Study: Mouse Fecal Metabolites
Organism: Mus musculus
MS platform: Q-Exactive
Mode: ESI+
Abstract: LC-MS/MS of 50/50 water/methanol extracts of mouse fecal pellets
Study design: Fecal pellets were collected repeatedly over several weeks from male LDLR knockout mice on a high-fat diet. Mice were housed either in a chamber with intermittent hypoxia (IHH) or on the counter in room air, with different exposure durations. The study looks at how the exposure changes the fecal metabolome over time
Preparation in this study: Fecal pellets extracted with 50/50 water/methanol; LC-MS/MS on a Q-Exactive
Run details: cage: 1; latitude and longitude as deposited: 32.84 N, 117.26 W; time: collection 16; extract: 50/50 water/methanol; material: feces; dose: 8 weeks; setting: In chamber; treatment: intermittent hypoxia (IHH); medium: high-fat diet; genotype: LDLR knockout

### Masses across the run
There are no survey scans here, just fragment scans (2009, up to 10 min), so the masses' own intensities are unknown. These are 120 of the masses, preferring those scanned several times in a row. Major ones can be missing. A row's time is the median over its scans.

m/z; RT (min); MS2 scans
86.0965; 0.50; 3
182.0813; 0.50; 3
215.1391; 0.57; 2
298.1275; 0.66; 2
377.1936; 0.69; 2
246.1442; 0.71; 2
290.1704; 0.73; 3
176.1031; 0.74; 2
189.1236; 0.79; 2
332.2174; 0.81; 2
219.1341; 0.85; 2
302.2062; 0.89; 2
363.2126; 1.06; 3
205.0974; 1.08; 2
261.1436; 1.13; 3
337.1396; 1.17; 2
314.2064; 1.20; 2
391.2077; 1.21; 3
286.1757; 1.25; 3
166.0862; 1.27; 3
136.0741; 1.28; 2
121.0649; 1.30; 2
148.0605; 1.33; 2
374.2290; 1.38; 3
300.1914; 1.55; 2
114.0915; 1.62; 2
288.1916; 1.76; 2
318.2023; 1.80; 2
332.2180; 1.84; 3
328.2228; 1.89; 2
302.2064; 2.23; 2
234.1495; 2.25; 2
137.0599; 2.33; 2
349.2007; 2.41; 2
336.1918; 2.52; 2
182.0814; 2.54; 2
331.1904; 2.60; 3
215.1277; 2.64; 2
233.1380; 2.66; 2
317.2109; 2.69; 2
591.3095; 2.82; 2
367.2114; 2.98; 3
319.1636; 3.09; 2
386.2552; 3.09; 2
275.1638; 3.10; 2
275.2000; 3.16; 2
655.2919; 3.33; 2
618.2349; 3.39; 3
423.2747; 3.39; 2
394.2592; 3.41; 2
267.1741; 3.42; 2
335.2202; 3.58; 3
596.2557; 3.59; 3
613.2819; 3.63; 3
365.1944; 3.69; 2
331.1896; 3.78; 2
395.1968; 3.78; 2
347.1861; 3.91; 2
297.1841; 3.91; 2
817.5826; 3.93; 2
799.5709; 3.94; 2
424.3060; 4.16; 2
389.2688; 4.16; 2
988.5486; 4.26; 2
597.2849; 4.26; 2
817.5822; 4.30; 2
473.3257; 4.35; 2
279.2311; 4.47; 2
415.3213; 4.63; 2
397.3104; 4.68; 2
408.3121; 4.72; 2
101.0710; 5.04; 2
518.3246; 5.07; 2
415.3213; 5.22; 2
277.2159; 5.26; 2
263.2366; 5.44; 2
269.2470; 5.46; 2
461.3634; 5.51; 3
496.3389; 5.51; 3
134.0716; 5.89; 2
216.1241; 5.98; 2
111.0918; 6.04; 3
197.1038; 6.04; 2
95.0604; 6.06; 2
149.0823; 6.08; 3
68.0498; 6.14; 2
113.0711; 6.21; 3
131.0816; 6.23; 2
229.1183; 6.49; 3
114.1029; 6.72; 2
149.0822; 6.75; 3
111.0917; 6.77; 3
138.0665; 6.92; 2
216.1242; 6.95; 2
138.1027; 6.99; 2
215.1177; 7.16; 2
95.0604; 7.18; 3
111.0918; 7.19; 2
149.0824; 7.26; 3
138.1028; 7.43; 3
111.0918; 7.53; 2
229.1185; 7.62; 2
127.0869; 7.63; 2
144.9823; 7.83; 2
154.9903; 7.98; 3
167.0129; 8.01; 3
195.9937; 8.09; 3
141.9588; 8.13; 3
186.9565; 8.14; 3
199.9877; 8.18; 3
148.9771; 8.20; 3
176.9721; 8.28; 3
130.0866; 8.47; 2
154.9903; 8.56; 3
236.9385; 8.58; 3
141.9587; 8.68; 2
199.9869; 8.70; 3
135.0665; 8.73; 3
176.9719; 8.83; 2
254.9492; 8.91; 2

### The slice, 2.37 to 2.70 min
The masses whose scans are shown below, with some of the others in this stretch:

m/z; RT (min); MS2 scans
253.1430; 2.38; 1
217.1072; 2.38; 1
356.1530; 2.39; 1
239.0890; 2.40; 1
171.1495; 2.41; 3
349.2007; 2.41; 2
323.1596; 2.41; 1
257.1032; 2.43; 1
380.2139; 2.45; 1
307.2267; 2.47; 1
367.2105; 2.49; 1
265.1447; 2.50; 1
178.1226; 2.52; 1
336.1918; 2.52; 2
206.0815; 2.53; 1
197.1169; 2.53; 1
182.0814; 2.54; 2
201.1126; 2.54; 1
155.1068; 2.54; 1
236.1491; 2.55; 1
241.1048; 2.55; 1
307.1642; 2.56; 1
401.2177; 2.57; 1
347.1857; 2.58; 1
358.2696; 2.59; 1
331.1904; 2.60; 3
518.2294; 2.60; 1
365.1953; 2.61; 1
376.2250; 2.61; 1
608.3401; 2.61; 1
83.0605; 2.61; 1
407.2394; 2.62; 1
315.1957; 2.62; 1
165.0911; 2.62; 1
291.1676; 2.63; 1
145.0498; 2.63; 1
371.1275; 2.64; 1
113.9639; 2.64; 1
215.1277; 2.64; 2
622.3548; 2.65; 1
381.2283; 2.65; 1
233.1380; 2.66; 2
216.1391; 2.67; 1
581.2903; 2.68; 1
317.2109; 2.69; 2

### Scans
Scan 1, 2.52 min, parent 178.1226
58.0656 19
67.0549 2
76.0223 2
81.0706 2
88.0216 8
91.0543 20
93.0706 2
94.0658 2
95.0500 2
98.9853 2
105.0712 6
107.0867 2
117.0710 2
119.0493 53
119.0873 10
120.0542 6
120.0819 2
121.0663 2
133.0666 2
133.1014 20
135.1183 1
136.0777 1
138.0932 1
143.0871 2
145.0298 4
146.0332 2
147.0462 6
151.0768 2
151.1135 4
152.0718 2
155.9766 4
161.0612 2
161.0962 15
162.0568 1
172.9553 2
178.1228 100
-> The ion is C11H16NO+.
Ranked candidates for C11H16NO [M]+:
  0.08 (3-formylphenyl)methyl-trimethylazanium, C[N+](C)(C)Cc1cccc(C=O)c1
  0.05 (2-formylphenyl)methyl-trimethylazanium, C[N+](C)(C)Cc1ccccc1C=O
  0.87 other

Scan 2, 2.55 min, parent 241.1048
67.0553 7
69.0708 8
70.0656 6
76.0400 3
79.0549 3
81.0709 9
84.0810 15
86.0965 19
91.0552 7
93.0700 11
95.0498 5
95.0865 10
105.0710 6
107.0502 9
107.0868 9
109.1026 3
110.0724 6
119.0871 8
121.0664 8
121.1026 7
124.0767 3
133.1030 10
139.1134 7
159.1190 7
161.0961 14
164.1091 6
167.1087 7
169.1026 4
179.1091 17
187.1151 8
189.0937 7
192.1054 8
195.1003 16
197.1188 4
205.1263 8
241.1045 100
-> Losses from the precursor: CH2O2 to 195.1003. By mass alone: 95.0865 C7H11+, 86.0965 C5H12N+, 84.0810 C5H10N+, 81.0709 C6H9+, 69.0708 C5H9+.

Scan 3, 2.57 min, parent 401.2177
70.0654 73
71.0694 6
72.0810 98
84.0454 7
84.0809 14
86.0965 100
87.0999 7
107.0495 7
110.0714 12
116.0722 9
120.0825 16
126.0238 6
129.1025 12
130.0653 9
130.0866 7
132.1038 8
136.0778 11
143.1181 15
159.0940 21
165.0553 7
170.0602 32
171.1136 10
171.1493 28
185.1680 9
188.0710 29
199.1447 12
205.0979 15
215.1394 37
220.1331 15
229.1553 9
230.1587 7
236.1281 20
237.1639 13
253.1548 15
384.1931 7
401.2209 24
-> Tentatively CC(C)C(NC(=O)C1CCCN1C(=O)C(N)Cc1c[nH]c2ccccc12)C(=O)O or a related isomer (C21H28N4O4, [M+H]+). A better scan would help confirm this.
Ranked candidates for C21H28N4O4 [M+H]+:
  0.39 CC(C)C(NC(=O)C1CCCN1C(=O)C(N)Cc1c[nH]c2ccccc12)C(=O)O
  0.03 CC(C)C(NC(=O)C(N)Cc1c[nH]c2ccccc12)C(=O)N1CCCC1C(=O)O
  0.58 other

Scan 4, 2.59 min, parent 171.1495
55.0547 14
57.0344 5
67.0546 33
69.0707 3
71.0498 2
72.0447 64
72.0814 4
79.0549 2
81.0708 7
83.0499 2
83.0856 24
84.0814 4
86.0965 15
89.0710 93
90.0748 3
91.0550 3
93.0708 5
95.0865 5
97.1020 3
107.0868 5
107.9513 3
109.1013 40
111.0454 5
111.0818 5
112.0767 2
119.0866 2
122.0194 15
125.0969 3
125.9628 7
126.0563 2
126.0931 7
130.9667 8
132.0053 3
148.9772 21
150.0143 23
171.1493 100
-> Likely formula C9H18N2O ([M+H]+, ion C9H19N2O+).

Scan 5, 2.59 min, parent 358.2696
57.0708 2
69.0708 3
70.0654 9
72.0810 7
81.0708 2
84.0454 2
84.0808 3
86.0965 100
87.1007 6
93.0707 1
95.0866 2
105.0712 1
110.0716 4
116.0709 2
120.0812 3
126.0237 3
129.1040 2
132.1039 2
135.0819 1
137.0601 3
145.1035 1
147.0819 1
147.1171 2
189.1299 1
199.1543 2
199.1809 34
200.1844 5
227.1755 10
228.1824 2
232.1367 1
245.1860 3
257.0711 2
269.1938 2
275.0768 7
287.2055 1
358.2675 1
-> Likely formula C18H35N3O4 ([M+H]+, ion C18H36N3O4+).
Ranked candidates for C18H35N3O4 [M+H]+:
  0.15 Leu-leu-leu, CC(C)CC(N)C(=O)NC(CC(C)C)C(=O)NC(CC(C)C)C(=O)O
  0.04 Ile-Ile-Ile, CCC(C)C(N)C(=O)NC(C(=O)NC(C(=O)O)C(C)CC)C(C)CC
  0.81 other

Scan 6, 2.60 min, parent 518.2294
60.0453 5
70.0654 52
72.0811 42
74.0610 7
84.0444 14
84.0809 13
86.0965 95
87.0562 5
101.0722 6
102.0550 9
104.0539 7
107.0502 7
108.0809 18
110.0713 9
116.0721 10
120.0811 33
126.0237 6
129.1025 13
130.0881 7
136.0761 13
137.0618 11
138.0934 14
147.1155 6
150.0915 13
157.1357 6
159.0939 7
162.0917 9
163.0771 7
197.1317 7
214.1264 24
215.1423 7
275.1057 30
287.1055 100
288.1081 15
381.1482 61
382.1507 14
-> By mass alone: 120.0811 C8H10N+, 108.0809 C7H10N+, 86.0965 C5H12N+, 72.0811 C4H10N+, 70.0654 C4H8N+.

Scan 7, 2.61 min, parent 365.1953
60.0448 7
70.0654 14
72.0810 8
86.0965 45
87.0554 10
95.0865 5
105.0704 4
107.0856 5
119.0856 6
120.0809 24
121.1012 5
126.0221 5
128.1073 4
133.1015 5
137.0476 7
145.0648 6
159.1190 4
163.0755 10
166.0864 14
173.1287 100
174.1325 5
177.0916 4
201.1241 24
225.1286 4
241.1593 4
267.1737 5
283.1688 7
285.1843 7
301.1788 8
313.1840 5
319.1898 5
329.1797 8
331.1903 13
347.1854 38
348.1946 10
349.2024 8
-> Losses from the precursor: H2O to 347.1854. By mass alone: 120.0809 C8H10N+, 87.0554 C3H7N2O+, 86.0965 C5H12N+, 72.0810 C4H10N+, 70.0654 C4H8N+.

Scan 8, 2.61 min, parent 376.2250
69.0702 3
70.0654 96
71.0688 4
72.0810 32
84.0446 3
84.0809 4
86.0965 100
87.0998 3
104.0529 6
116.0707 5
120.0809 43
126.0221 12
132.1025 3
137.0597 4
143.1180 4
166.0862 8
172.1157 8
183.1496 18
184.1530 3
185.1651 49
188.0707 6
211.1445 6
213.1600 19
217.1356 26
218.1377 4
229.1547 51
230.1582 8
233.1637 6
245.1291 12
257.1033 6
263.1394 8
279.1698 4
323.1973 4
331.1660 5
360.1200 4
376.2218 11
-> Assigned ions: 229.1547 C11H21N2O3+, 185.1651 C10H21N2O+, 120.0809 C8H10N+, 86.0965 C5H12N+, 72.0810 C4H10N+, 70.0654 C4H8N+. Likely formula C20H29N3O4 ([M+H]+, ion C20H30N3O4+).

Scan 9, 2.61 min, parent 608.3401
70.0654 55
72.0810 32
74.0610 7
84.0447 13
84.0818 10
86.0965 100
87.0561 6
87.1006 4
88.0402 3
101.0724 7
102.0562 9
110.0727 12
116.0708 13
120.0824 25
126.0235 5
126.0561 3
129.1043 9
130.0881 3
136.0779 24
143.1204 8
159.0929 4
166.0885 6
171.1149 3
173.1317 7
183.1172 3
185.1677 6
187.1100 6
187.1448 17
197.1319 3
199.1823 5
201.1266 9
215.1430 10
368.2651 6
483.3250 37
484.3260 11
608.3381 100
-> By mass alone: 116.0708 C5H10NO2+, 86.0965 C5H12N+, 84.0447 C4H6NO+, 72.0810 C4H10N+, 70.0654 C4H8N+.

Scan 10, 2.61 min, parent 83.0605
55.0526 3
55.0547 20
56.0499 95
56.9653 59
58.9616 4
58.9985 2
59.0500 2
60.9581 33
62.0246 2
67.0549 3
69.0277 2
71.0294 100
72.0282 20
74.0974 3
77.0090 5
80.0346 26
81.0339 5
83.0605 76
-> The ion is C4H7N2+. A better scan would help confirm this. Some main peaks are unassigned, so the spectrum may be mixed.

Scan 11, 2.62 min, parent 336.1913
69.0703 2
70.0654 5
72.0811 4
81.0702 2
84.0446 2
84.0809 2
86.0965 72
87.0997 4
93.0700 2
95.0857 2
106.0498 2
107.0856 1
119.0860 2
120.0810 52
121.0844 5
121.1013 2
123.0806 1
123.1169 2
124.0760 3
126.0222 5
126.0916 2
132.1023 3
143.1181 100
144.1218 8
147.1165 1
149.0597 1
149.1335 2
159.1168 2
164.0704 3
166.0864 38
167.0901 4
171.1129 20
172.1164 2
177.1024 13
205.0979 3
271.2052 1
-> Fragments: 166.0864 C9H12NO2+, 143.1181 C7H15N2O+, 120.0810 C8H10N+, 86.0965 C5H12N+. Tentatively Gly-Leu-Phe, CC(C)CC(NC(=O)CN)C(=O)NC(Cc1ccccc1)C(=O)O or a related isomer (C17H25N3O4, [M+H]+).
Ranked candidates for C17H25N3O4 [M+H]+:
  0.29 Gly-Leu-Phe, CC(C)CC(NC(=O)CN)C(=O)NC(Cc1ccccc1)C(=O)O
  0.05 Gly-Phe-Leu, CC(C)CC(NC(=O)C(Cc1ccccc1)NC(=O)CN)C(=O)O
  0.05 Gly-Phe-Ile, CCC(C)C(NC(=O)C(Cc1ccccc1)NC(=O)CN)C(=O)O
  0.05 Gly-Ile-Phe, CCC(C)C(NC(=O)CN)C(=O)NC(Cc1ccccc1)C(=O)O
  0.56 other

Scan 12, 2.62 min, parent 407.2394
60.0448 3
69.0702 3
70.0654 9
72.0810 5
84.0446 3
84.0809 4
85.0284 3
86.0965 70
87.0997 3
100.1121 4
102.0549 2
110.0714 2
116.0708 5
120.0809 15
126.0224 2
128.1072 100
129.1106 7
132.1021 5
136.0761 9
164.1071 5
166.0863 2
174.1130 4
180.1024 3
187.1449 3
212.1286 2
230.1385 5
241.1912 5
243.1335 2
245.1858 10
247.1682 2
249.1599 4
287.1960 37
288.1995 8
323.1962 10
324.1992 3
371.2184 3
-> Candidate ion formulas, none certain: C18H35N2O8+ 0.20. By mass alone: 120.0809 C8H10N+, 86.0965 C5H12N+, 70.0654 C4H8N+.

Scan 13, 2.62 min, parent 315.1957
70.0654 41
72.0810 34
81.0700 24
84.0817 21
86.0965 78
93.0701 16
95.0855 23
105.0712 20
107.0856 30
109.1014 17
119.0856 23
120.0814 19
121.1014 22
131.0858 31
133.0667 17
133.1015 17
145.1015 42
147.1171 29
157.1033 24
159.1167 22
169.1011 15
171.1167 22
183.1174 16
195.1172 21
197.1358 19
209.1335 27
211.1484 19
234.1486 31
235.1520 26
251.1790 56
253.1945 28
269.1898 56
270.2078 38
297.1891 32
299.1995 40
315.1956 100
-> Losses from the precursor: CH2O2 to 269.1898, CH2O2 + H2O to 251.1790. By mass alone: 145.1015 C11H13+, 131.0858 C10H11+, 86.0965 C5H12N+, 72.0810 C4H10N+, 70.0654 C4H8N+.

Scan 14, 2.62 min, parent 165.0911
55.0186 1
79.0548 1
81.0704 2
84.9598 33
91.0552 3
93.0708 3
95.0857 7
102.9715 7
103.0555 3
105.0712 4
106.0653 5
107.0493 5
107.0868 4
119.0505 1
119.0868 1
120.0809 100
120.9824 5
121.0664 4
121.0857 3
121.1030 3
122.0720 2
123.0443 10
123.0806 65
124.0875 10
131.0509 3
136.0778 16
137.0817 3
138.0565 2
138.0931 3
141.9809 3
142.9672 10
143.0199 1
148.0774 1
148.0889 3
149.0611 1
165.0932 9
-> Losses from the precursor: C2H2O to 123.0806. By mass alone: 120.0809 C8H10N+, 106.0653 C7H8N+, 95.0857 C7H11+.

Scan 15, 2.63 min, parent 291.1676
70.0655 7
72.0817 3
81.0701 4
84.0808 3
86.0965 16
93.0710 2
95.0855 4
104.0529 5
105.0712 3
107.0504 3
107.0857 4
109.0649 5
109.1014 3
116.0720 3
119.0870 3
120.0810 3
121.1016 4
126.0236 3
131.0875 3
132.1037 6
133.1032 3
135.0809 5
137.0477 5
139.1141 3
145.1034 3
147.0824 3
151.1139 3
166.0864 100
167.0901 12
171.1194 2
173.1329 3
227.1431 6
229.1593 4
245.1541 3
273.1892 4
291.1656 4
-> Candidate ion formulas, none certain: C11H23N4O5+ 0.11. By mass alone: 86.0965 C5H12N+, 70.0655 C4H8N+.

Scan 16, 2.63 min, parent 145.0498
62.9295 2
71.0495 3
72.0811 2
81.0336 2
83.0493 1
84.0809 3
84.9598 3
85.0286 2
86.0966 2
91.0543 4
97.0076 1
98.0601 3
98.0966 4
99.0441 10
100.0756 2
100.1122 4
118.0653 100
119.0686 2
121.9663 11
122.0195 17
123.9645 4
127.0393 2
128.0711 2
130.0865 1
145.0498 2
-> The ion is C6H9O4+. Some main peaks are unassigned, so the spectrum may be mixed.

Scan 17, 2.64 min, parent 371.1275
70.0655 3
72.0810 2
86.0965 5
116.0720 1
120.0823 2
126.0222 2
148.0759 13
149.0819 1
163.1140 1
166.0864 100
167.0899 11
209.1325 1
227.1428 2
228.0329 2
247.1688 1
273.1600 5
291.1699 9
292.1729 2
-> Candidate ion formulas, none certain: C16H23N2O6S+ 0.24.

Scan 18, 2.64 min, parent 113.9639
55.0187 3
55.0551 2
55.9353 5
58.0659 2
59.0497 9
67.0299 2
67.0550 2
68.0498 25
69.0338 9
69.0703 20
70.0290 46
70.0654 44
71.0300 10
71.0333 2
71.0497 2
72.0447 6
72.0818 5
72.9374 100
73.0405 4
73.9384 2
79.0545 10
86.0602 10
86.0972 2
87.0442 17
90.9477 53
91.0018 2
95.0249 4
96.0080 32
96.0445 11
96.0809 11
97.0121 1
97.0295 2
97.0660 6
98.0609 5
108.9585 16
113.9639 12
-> Likely iron adduct ion: FeC2H4NO+.

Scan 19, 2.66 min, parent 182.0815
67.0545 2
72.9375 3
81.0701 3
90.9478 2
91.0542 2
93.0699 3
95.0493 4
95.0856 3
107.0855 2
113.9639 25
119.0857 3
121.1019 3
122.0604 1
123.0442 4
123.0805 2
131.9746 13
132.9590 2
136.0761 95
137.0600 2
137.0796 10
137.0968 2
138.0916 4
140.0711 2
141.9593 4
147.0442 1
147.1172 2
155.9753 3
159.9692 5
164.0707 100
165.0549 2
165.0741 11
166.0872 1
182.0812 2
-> Likely formula C9H11NO3 ([M+H]+, ion C9H12NO3+).

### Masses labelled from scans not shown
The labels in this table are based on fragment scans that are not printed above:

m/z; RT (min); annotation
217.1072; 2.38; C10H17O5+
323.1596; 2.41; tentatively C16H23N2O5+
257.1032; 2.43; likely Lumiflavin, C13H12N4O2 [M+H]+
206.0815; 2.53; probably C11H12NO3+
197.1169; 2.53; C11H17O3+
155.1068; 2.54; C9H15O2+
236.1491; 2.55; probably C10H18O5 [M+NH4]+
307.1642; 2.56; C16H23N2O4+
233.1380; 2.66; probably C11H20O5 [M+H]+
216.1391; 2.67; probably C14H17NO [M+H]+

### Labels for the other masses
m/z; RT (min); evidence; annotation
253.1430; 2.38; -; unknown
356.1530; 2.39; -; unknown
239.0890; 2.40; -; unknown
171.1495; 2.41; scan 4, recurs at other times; probably C9H18N2O [M+H]+ (perhaps background, or a peak's tail)
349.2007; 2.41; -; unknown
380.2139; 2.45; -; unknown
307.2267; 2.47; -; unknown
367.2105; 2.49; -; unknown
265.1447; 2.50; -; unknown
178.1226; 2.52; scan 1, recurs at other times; C11H16NO+ (perhaps background, or a peak's tail)
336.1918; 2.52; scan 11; tentatively Gly-Leu-Phe or an isomer, C17H25N3O4 [M+H]+
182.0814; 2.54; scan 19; probably C9H11NO3 [M+H]+
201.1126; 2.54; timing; probably [M+H-H2O]+ of the molecule that gives 236.1491 (C10H18O5)
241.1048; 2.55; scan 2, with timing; probably [M+Na]+ of the molecule that gives 236.1491 (C10H18O5)
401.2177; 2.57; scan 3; tentatively CC(C)C(NC(=O)C1CCCN1C(=O)C(N)Cc1c[nH]c2ccccc12)C(=O)O or an isomer, C21H28N4O4 [M+H]+
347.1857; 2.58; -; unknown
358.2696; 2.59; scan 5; probably C18H35N3O4 [M+H]+
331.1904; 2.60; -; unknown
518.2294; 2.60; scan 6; unknown
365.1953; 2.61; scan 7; unknown
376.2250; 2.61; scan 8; probably C20H29N3O4 [M+H]+
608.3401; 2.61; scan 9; unknown
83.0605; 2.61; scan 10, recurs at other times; probably C4H7N2+ (the spectrum may be mixed) (perhaps background, or a peak's tail)
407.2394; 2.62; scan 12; unknown
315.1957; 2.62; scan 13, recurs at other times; unknown (perhaps background, or a peak's tail)
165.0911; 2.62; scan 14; unknown
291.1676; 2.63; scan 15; unknown
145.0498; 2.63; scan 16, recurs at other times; probably C6H9O4+ (the spectrum may be mixed) (perhaps background, or a peak's tail)
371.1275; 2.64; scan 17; unknown
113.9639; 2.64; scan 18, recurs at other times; probably an iron adduct ion (perhaps background, or a peak's tail)
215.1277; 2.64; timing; probably [M+H-H2O]+ of the molecule that gives 233.1380 (C11H20O5)
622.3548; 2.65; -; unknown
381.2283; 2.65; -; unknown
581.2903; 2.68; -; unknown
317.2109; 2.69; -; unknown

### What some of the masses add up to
- At 2.55 min, 3 masses probably come from one molecule, C10H18O5: 236.1491 [M+NH4]+, 241.1048 [M+Na]+ and 201.1126 [M+H-H2O]+.
- At 2.66 min, 2 masses probably come from one molecule, C11H20O5: 233.1380 [M+H]+ and 215.1277 [M+H-H2O]+.